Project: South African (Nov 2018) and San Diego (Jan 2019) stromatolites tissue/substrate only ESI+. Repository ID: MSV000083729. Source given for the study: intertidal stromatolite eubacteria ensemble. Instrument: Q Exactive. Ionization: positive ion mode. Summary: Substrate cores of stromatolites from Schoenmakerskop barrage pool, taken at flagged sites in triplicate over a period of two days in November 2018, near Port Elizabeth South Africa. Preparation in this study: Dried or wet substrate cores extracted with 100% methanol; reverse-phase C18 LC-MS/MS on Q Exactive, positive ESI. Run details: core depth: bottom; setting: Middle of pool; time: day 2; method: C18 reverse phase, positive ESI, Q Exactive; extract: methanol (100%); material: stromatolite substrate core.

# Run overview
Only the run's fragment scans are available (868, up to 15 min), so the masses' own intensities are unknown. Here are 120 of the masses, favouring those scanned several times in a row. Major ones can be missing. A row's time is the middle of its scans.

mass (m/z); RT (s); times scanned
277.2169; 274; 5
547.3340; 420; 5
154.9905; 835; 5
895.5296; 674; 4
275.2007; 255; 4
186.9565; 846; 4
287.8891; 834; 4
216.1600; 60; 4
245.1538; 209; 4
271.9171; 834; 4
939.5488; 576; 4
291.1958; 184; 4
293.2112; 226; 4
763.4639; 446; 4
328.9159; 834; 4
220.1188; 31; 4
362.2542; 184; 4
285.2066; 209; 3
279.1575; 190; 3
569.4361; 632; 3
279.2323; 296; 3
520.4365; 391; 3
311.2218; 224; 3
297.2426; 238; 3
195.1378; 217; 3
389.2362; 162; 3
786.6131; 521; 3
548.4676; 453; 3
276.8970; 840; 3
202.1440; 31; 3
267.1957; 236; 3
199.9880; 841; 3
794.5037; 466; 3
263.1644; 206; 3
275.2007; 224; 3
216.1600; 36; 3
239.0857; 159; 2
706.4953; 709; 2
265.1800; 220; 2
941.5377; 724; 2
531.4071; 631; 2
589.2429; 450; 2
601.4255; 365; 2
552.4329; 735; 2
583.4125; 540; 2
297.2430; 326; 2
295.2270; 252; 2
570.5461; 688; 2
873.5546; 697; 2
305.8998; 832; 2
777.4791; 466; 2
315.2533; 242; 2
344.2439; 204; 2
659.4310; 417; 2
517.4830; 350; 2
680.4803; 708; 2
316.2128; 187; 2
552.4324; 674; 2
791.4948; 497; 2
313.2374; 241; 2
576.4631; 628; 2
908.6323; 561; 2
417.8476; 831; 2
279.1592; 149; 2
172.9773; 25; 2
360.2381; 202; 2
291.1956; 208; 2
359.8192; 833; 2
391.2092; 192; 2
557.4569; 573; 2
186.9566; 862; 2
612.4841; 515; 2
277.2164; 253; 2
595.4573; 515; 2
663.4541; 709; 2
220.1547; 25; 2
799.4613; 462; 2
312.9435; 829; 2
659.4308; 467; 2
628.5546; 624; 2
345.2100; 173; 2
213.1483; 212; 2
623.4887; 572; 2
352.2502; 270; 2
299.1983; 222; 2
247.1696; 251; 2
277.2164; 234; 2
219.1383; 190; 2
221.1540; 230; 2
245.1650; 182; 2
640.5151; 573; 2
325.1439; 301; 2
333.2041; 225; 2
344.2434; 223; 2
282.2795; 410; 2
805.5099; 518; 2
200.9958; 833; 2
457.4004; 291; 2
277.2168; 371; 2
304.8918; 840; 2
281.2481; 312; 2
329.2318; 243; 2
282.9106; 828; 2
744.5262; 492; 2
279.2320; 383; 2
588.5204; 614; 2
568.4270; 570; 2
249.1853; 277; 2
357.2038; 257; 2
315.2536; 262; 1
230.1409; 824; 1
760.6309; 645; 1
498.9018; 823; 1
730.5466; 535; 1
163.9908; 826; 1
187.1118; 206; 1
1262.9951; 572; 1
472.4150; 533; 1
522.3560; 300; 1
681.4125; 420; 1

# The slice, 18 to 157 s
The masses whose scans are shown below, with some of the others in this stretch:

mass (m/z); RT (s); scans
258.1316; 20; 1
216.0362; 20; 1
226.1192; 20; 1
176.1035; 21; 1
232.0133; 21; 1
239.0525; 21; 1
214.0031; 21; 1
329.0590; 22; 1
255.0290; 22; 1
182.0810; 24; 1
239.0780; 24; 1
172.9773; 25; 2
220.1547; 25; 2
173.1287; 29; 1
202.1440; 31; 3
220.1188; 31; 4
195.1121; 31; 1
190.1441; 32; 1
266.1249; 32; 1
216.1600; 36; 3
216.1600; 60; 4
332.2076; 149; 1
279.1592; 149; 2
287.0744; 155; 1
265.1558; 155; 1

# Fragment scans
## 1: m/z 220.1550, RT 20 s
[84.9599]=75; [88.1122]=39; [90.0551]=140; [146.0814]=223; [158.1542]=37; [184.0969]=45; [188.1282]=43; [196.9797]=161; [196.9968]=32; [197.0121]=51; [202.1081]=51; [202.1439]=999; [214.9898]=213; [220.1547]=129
Ion C10H22NO4+, likely [M+H]+ of C10H21NO4; structure open. Estimated probability 0.94.
Peaks:
- 220.1547 C10H22NO4+ precursor
- 202.1439 C10H20NO3+ (loss of H2O)
- 188.1282 C9H18NO3+ (loss of CH4O)
- 146.0814 C6H12NO3+ (loss of C4H10O)
- 90.0551 C3H8NO2+

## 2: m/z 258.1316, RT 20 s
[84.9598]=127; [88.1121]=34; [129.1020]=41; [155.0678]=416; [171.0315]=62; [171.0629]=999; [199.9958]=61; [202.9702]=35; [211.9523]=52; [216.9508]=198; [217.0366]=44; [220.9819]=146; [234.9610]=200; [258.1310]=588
Tentative composition C10H21NNaO5+. Another ion of the same compound would help confirm this. Estimated probability 0.62.
Peaks:
- 258.1310 C10H21NNaO5+ precursor
- 171.0629 C6H12NaO4+ (loss of C4H9NO)
- 155.0678 C6H12NaO3+

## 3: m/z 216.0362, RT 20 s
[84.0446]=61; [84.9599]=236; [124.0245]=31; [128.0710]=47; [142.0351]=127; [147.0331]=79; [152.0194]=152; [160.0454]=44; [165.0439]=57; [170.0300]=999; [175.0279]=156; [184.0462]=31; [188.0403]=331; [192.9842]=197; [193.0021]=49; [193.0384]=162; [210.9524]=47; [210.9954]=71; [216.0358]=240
Neutral losses: CO to 188.0403, CH2O2 to 170.0300, CH2O2 + H2O to 152.0194, C2H2O3 to 142.0351.

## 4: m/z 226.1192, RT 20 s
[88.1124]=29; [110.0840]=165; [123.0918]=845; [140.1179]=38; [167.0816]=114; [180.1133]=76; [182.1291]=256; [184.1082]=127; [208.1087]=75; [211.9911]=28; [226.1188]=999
Ion C10H16N3O3+, likely [M+H]+ of C10H15N3O3; structure open. Estimated probability 0.99. Likely class: Carboxylic acids and derivatives.
Peaks:
- 226.1188 C10H16N3O3+ precursor
- 208.1087 C10H14N3O2+ (loss of H2O)
- 184.1082 C8H14N3O2+ (loss of C2H2O)
- 182.1291 C9H16N3O+ (loss of CO2)
- 180.1133 C9H14N3O+ (loss of CH2O2)
- 167.0816 C8H11N2O2+ (loss of C2H5NO)
- 140.1179 C7H14N3+ (loss of C3H2O3)
- 123.0918 C7H11N2+
Possible structures for C10H15N3O3 [M+H]+ (probability):
- CC(=O)NC(Cc1cnc(C)n1C)C(=O)O (in silico): 0.14
- CC(=O)NC(Cc1c(C)ncn1C)C(=O)O (in silico): 0.03
- not listed: 0.83

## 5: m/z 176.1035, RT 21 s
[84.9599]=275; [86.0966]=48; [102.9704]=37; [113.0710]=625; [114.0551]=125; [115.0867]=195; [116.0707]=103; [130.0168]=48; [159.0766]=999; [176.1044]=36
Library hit: Citrulline; C6H13N3O3; [M+H]+; N=C(O)NCCCC(N)C(=O)O. A positional isomer or stereoisomer could give the same spectrum. Compound class: Carboxylic acids and derivatives.
Peaks:
- 176.1044 C6H14N3O3+ precursor
- 159.0766 C6H11N2O3+ (loss of NH3)
- 116.0707 C5H10NO2+ (*CCCC(N)C(=O)O)
- 115.0867 C5H11N2O+ (loss of CH3NO2)
- 114.0551 C5H8NO2+ (loss of CH6N2O)
- 113.0710 C5H9N2O+ (loss of CH5NO2)

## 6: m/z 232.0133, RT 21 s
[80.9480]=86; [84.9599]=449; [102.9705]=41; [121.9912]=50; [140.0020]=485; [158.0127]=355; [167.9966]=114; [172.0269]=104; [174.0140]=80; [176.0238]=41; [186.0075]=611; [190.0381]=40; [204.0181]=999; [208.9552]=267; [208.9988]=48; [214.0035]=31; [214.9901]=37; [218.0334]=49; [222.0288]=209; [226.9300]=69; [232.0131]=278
Reads as calcium adduct ion (CaC6H10NO6+). Estimated probability 0.95.

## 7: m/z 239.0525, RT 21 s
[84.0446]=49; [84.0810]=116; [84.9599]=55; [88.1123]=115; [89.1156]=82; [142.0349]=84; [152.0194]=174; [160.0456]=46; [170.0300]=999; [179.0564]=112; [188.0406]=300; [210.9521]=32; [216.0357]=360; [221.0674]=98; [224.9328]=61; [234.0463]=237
No confident match or formula.

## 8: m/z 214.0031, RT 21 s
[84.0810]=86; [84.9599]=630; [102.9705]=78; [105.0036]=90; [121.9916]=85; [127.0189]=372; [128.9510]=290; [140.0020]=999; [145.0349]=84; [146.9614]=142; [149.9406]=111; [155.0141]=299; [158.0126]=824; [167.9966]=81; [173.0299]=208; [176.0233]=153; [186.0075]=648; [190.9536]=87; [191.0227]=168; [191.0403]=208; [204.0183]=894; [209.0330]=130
Neutral losses: CO to 186.0075, C2H2O3 to 140.0020, C5H7NO3 to 84.9599.

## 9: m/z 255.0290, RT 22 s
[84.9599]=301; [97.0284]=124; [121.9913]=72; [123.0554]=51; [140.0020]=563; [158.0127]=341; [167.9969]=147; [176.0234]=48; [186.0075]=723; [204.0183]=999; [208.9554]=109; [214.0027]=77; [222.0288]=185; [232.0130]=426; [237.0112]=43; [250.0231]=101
Small ions: 123.0554 C6H7N2O+, 97.0284 C5H5O2+.

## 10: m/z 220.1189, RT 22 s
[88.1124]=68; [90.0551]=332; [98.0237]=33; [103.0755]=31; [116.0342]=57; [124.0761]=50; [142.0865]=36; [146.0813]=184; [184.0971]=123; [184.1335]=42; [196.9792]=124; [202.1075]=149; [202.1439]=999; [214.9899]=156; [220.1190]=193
[M+H]+ of C9H17NO5, probably pantothenic acid, CC(C)(CO)C(O)C(=O)NCCC(=O)O. Much of the strong signal is not assigned to this ion.

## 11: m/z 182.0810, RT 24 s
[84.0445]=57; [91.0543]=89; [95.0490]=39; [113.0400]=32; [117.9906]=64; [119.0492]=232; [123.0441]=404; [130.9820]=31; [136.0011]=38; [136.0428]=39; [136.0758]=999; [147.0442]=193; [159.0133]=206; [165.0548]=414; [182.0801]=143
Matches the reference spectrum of Tyrosine. Formula C9H11NO3, ion [M+H]+, structure c1cc(O)ccc1CC(N)C(=O)O. Compound class: Organic acids and derivatives / Carboxylic acids and derivatives.
Peaks:
- 182.0801 C9H12NO3+ precursor
- 165.0548 C9H9O3+ (loss of NH3)
- 147.0442 C9H7O2+ (loss of H2O + NH3)
- 136.0758 C8H10NO+ (loss of CH2O2)
- 123.0441 C7H7O2+ (loss of C2H5NO)
- 119.0492 C8H7O+ (loss of CH5NO2)
- 95.0490 C6H7O+ (loss of C3H5NO2)
- 91.0543 C7H7+ (loss of C2H5NO3)

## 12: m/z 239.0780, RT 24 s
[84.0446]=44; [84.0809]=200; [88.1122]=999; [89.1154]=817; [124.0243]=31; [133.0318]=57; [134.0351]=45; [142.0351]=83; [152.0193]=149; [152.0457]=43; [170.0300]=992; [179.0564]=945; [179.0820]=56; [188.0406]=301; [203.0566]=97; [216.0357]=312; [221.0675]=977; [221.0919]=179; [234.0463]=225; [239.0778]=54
Tentative composition C9H11N4O4+. Much of the strong signal is not assigned to this ion.

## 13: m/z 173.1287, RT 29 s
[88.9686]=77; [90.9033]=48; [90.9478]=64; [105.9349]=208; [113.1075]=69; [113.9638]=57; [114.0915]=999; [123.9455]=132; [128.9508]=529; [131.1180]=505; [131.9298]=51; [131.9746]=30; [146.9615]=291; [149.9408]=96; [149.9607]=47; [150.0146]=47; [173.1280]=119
Ion C8H17N2O2+, likely [M+H]+ of C8H16N2O2; structure open. Estimated probability 0.91. Likely class: Carboxylic acids and derivatives. This scan alone may not settle the call.
Peaks:
- 173.1280 C8H17N2O2+ precursor
- 131.1180 C6H15N2O+ (loss of C2H2O)
- 114.0915 C6H12NO+ (loss of C2H5NO)
- 113.1075 C6H13N2+ (loss of C2H4O2)

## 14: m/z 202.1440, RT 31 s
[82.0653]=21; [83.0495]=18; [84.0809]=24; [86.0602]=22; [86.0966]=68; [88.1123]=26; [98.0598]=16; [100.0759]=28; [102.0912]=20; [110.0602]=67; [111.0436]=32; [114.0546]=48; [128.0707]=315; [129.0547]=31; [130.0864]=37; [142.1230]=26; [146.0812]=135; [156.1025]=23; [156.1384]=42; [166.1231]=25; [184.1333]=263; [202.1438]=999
The ion is C10H20NO3+. Estimated probability 0.99.
Peaks:
- 202.1438 C10H20NO3+ precursor
- 184.1333 C10H18NO2+ (loss of H2O)
- 166.1231 C10H16NO+ (loss of 2 H2O)
- 156.1384 C9H18NO+ (loss of CH2O2)
- 156.1025 C8H14NO2+ (loss of C2H6O)
- 146.0812 C6H12NO3+ (loss of C4H8)
- 142.1230 C8H16NO+ (loss of C2H4O2)
- 130.0864 C6H12NO2+ (loss of C4H8O)
- 129.0547 C6H9O3+ (loss of C4H11N)
- 128.0707 C6H10NO2+ (loss of C4H10O)
- 114.0546 C5H8NO2+ (loss of C5H12O)
- 111.0436 C6H7O2+
- 110.0602 C6H8NO+
- 102.0912 C5H12NO+
- 100.0759 C5H10NO+
- 98.0598 C5H8NO+
- 88.1123 C5H14N+
- 86.0966 C5H12N+
- 86.0602 C4H8NO+
- 84.0809 C5H10N+
- 83.0495 C5H7O+
- 82.0653 C5H8N+

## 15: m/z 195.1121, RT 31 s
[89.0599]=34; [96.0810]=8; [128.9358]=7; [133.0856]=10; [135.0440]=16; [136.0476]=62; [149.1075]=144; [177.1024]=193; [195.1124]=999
Ion C10H15N2O2+, likely [M+H]+ of C10H14N2O2; structure open. Estimated probability 0.90.
Peaks:
- 195.1124 C10H15N2O2+ precursor
- 177.1024 C10H13N2O+ (loss of H2O)
- 149.1075 C9H13N2+ (loss of CH2O2)
- 135.0440 C8H7O2+ (loss of C2H8N2)
Possible structures for C10H14N2O2 [M+H]+ (probability):
- Cc1nc(C)c(CCC(=O)O)nc1C (in silico): 0.14
- not listed: 0.86

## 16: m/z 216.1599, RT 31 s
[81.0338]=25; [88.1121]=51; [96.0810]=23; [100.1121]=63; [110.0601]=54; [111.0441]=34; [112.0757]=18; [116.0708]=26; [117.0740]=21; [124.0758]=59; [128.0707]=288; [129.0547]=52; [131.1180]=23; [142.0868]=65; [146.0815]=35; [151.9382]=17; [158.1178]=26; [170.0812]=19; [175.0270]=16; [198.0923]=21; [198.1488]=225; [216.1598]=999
Ion C11H22NO3+, likely [M+H]+ of C11H21NO3; structure open. Estimated probability 0.77.
Peaks:
- 216.1598 C11H22NO3+ precursor
- 198.1488 C11H20NO2+ (loss of H2O)
- 158.1178 C8H16NO2+ (loss of C3H6O)
- 146.0815 C6H12NO3+ (loss of C5H10)
- 142.0868 C7H12NO2+ (loss of C4H10O)
- 129.0547 C6H9O3+ (loss of C5H13N)
- 128.0707 C6H10NO2+ (loss of C5H12O)
- 116.0708 C5H10NO2+
- 112.0757 C6H10NO+
- 111.0441 C6H7O2+
- 110.0601 C6H8NO+
- 100.1121 C6H14N+
- 96.0810 C6H10N+
- 88.1121 C5H14N+
- 81.0338 C5H5O+

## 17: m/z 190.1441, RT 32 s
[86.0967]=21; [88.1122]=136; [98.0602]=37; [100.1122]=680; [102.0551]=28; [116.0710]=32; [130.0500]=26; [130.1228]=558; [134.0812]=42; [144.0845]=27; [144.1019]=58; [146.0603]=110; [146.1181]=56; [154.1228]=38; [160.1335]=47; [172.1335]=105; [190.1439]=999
The ion is C9H20NO3+. Estimated probability 1.00.
Peaks:
- 190.1439 C9H20NO3+ precursor
- 172.1335 C9H18NO2+ (loss of H2O)
- 160.1335 C8H18NO2+ (loss of CH2O)
- 154.1228 C9H16NO+ (loss of 2 H2O)
- 146.1181 C7H16NO2+ (loss of C2H4O)
- 144.1019 C7H14NO2+ (loss of C2H6O)
- 134.0812 C5H12NO3+ (loss of C4H8)
- 130.1228 C7H16NO+ (loss of C2H4O2)
- 116.0710 C5H10NO2+ (loss of C4H10O)
- 102.0551 C4H8NO2+ (loss of C5H12O)
- 100.1122 C6H14N+ (loss of C3H6O3)
- 98.0602 C5H8NO+
- 88.1122 C5H14N+

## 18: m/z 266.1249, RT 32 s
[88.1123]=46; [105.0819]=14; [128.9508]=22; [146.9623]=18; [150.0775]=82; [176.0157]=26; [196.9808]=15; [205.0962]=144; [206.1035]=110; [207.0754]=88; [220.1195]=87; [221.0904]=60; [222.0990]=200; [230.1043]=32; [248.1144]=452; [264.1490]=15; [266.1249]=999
Ion C11H16N5O3+, likely [M+H]+ of C11H15N5O3; structure open. Estimated probability 0.88.
Peaks:
- 266.1249 C11H16N5O3+ precursor
- 248.1144 C11H14N5O2+ (loss of H2O)
- 230.1043 C11H12N5O+ (loss of 2 H2O)
- 222.0990 C9H12N5O2+ (loss of C2H4O)
- 221.0904 C9H11N5O2+•
- 220.1195 C10H14N5O+ (loss of CH2O2)
- 207.0754 C8H9N5O2+•
- 206.1035 C9H12N5O+ (loss of C2H4O2)
- 205.0962 C9H11N5O+•
- 150.0775 C6H8N5+
Possible structures for C11H15N5O3 [M+H]+ (probability):
- CC(O)C(O)c1cnc2[nH]c(N(C)C)nc(=O)c2n1 (in silico): 0.16
- not listed: 0.84

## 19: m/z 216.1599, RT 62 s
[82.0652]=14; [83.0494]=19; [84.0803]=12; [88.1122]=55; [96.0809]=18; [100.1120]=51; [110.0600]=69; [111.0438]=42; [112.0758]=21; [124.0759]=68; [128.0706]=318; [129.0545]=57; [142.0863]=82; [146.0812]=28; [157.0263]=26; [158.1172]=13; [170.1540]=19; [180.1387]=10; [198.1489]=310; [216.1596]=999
Ion C11H22NO3+, likely [M+H]+ of C11H21NO3; structure open. Estimated probability 0.78.
Peaks:
- 216.1596 C11H22NO3+ precursor
- 198.1489 C11H20NO2+ (loss of H2O)
- 170.1540 C10H20NO+ (loss of CH2O2)
- 158.1172 C8H16NO2+ (loss of C3H6O)
- 146.0812 C6H12NO3+ (loss of C5H10)
- 142.0863 C7H12NO2+ (loss of C4H10O)
- 129.0545 C6H9O3+ (loss of C5H13N)
- 128.0706 C6H10NO2+ (loss of C5H12O)
- 112.0758 C6H10NO+
- 111.0438 C6H7O2+
- 110.0600 C6H8NO+
- 100.1120 C6H14N+
- 96.0809 C6H10N+
- 88.1122 C5H14N+
- 83.0494 C5H7O+
- 82.0652 C5H8N+

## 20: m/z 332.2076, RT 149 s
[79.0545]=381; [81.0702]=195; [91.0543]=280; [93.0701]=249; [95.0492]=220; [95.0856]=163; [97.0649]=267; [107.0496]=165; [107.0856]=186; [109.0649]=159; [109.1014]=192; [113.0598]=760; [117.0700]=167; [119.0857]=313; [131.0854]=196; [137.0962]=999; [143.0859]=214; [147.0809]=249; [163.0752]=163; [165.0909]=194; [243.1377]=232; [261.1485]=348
Tentative composition C16H30NO6+. The call may need more than this one scan. Estimated probability 0.72.
Peaks:
- 261.1485 C16H21O3+
- 243.1377 C16H19O2+
- 165.0909 C10H13O2+
- 163.0752 C10H11O2+
- 147.0809 C10H11O+
- 143.0859 C11H11+
- 137.0962 C9H13O+
- 131.0854 C10H11+
- 119.0857 C9H11+
- 117.0700 C9H9+
- 113.0598 C6H9O2+
- 109.1014 C8H13+
- 109.0649 C7H9O+
- 107.0856 C8H11+
- 107.0496 C7H7O+
- 97.0649 C6H9O+
- 95.0856 C7H11+
- 95.0492 C6H7O+
- 93.0701 C7H9+
- 91.0543 C7H7+
- 81.0702 C6H9+
- 79.0545 C6H7+

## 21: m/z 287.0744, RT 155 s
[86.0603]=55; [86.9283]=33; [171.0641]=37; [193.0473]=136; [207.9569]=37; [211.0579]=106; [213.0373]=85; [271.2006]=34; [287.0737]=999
Ion C10H16NaO8+, likely [M+Na]+ of C10H16O8; structure open. Estimated probability 0.90.
Peaks:
- 287.0737 C10H16NaO8+ precursor
- 213.0373 C7H10NaO6+ (loss of C3H6O2)
- 211.0579 C8H12NaO5+ (loss of C2H4O3)
- 193.0473 C8H10NaO4+ (loss of C2H6O4)

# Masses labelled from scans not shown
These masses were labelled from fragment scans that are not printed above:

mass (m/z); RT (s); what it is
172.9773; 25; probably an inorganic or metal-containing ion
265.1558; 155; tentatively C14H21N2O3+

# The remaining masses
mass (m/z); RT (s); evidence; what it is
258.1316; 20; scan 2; tentatively C10H21NNaO5+
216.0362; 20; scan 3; unknown
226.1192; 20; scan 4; probably C10H15N3O3 [M+H]+
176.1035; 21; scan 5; putatively Citrulline, C6H13N3O3 [M+H]+
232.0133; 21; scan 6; probably a calcium adduct ion
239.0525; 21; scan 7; unknown
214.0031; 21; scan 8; unknown
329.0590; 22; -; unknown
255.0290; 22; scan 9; unknown
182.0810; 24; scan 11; putatively Tyrosine, C9H11NO3 [M+H]+
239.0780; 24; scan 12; tentatively C9H11N4O4+ (the spectrum may be mixed)
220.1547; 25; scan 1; probably C10H21NO4 [M+H]+
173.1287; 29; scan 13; probably C8H16N2O2 [M+H]+
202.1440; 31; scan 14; C10H20NO3+
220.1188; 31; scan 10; likely pantothenic acid, C9H17NO5 [M+H]+ (the spectrum may be mixed)
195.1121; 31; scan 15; probably C10H14N2O2 [M+H]+
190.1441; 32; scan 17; C9H20NO3+
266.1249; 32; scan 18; probably C11H15N5O3 [M+H]+
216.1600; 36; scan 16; probably C11H21NO3 [M+H]+
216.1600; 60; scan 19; probably C11H21NO3 [M+H]+
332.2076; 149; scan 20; tentatively C16H30NO6+
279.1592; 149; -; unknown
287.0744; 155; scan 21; probably C10H16O8 [M+Na]+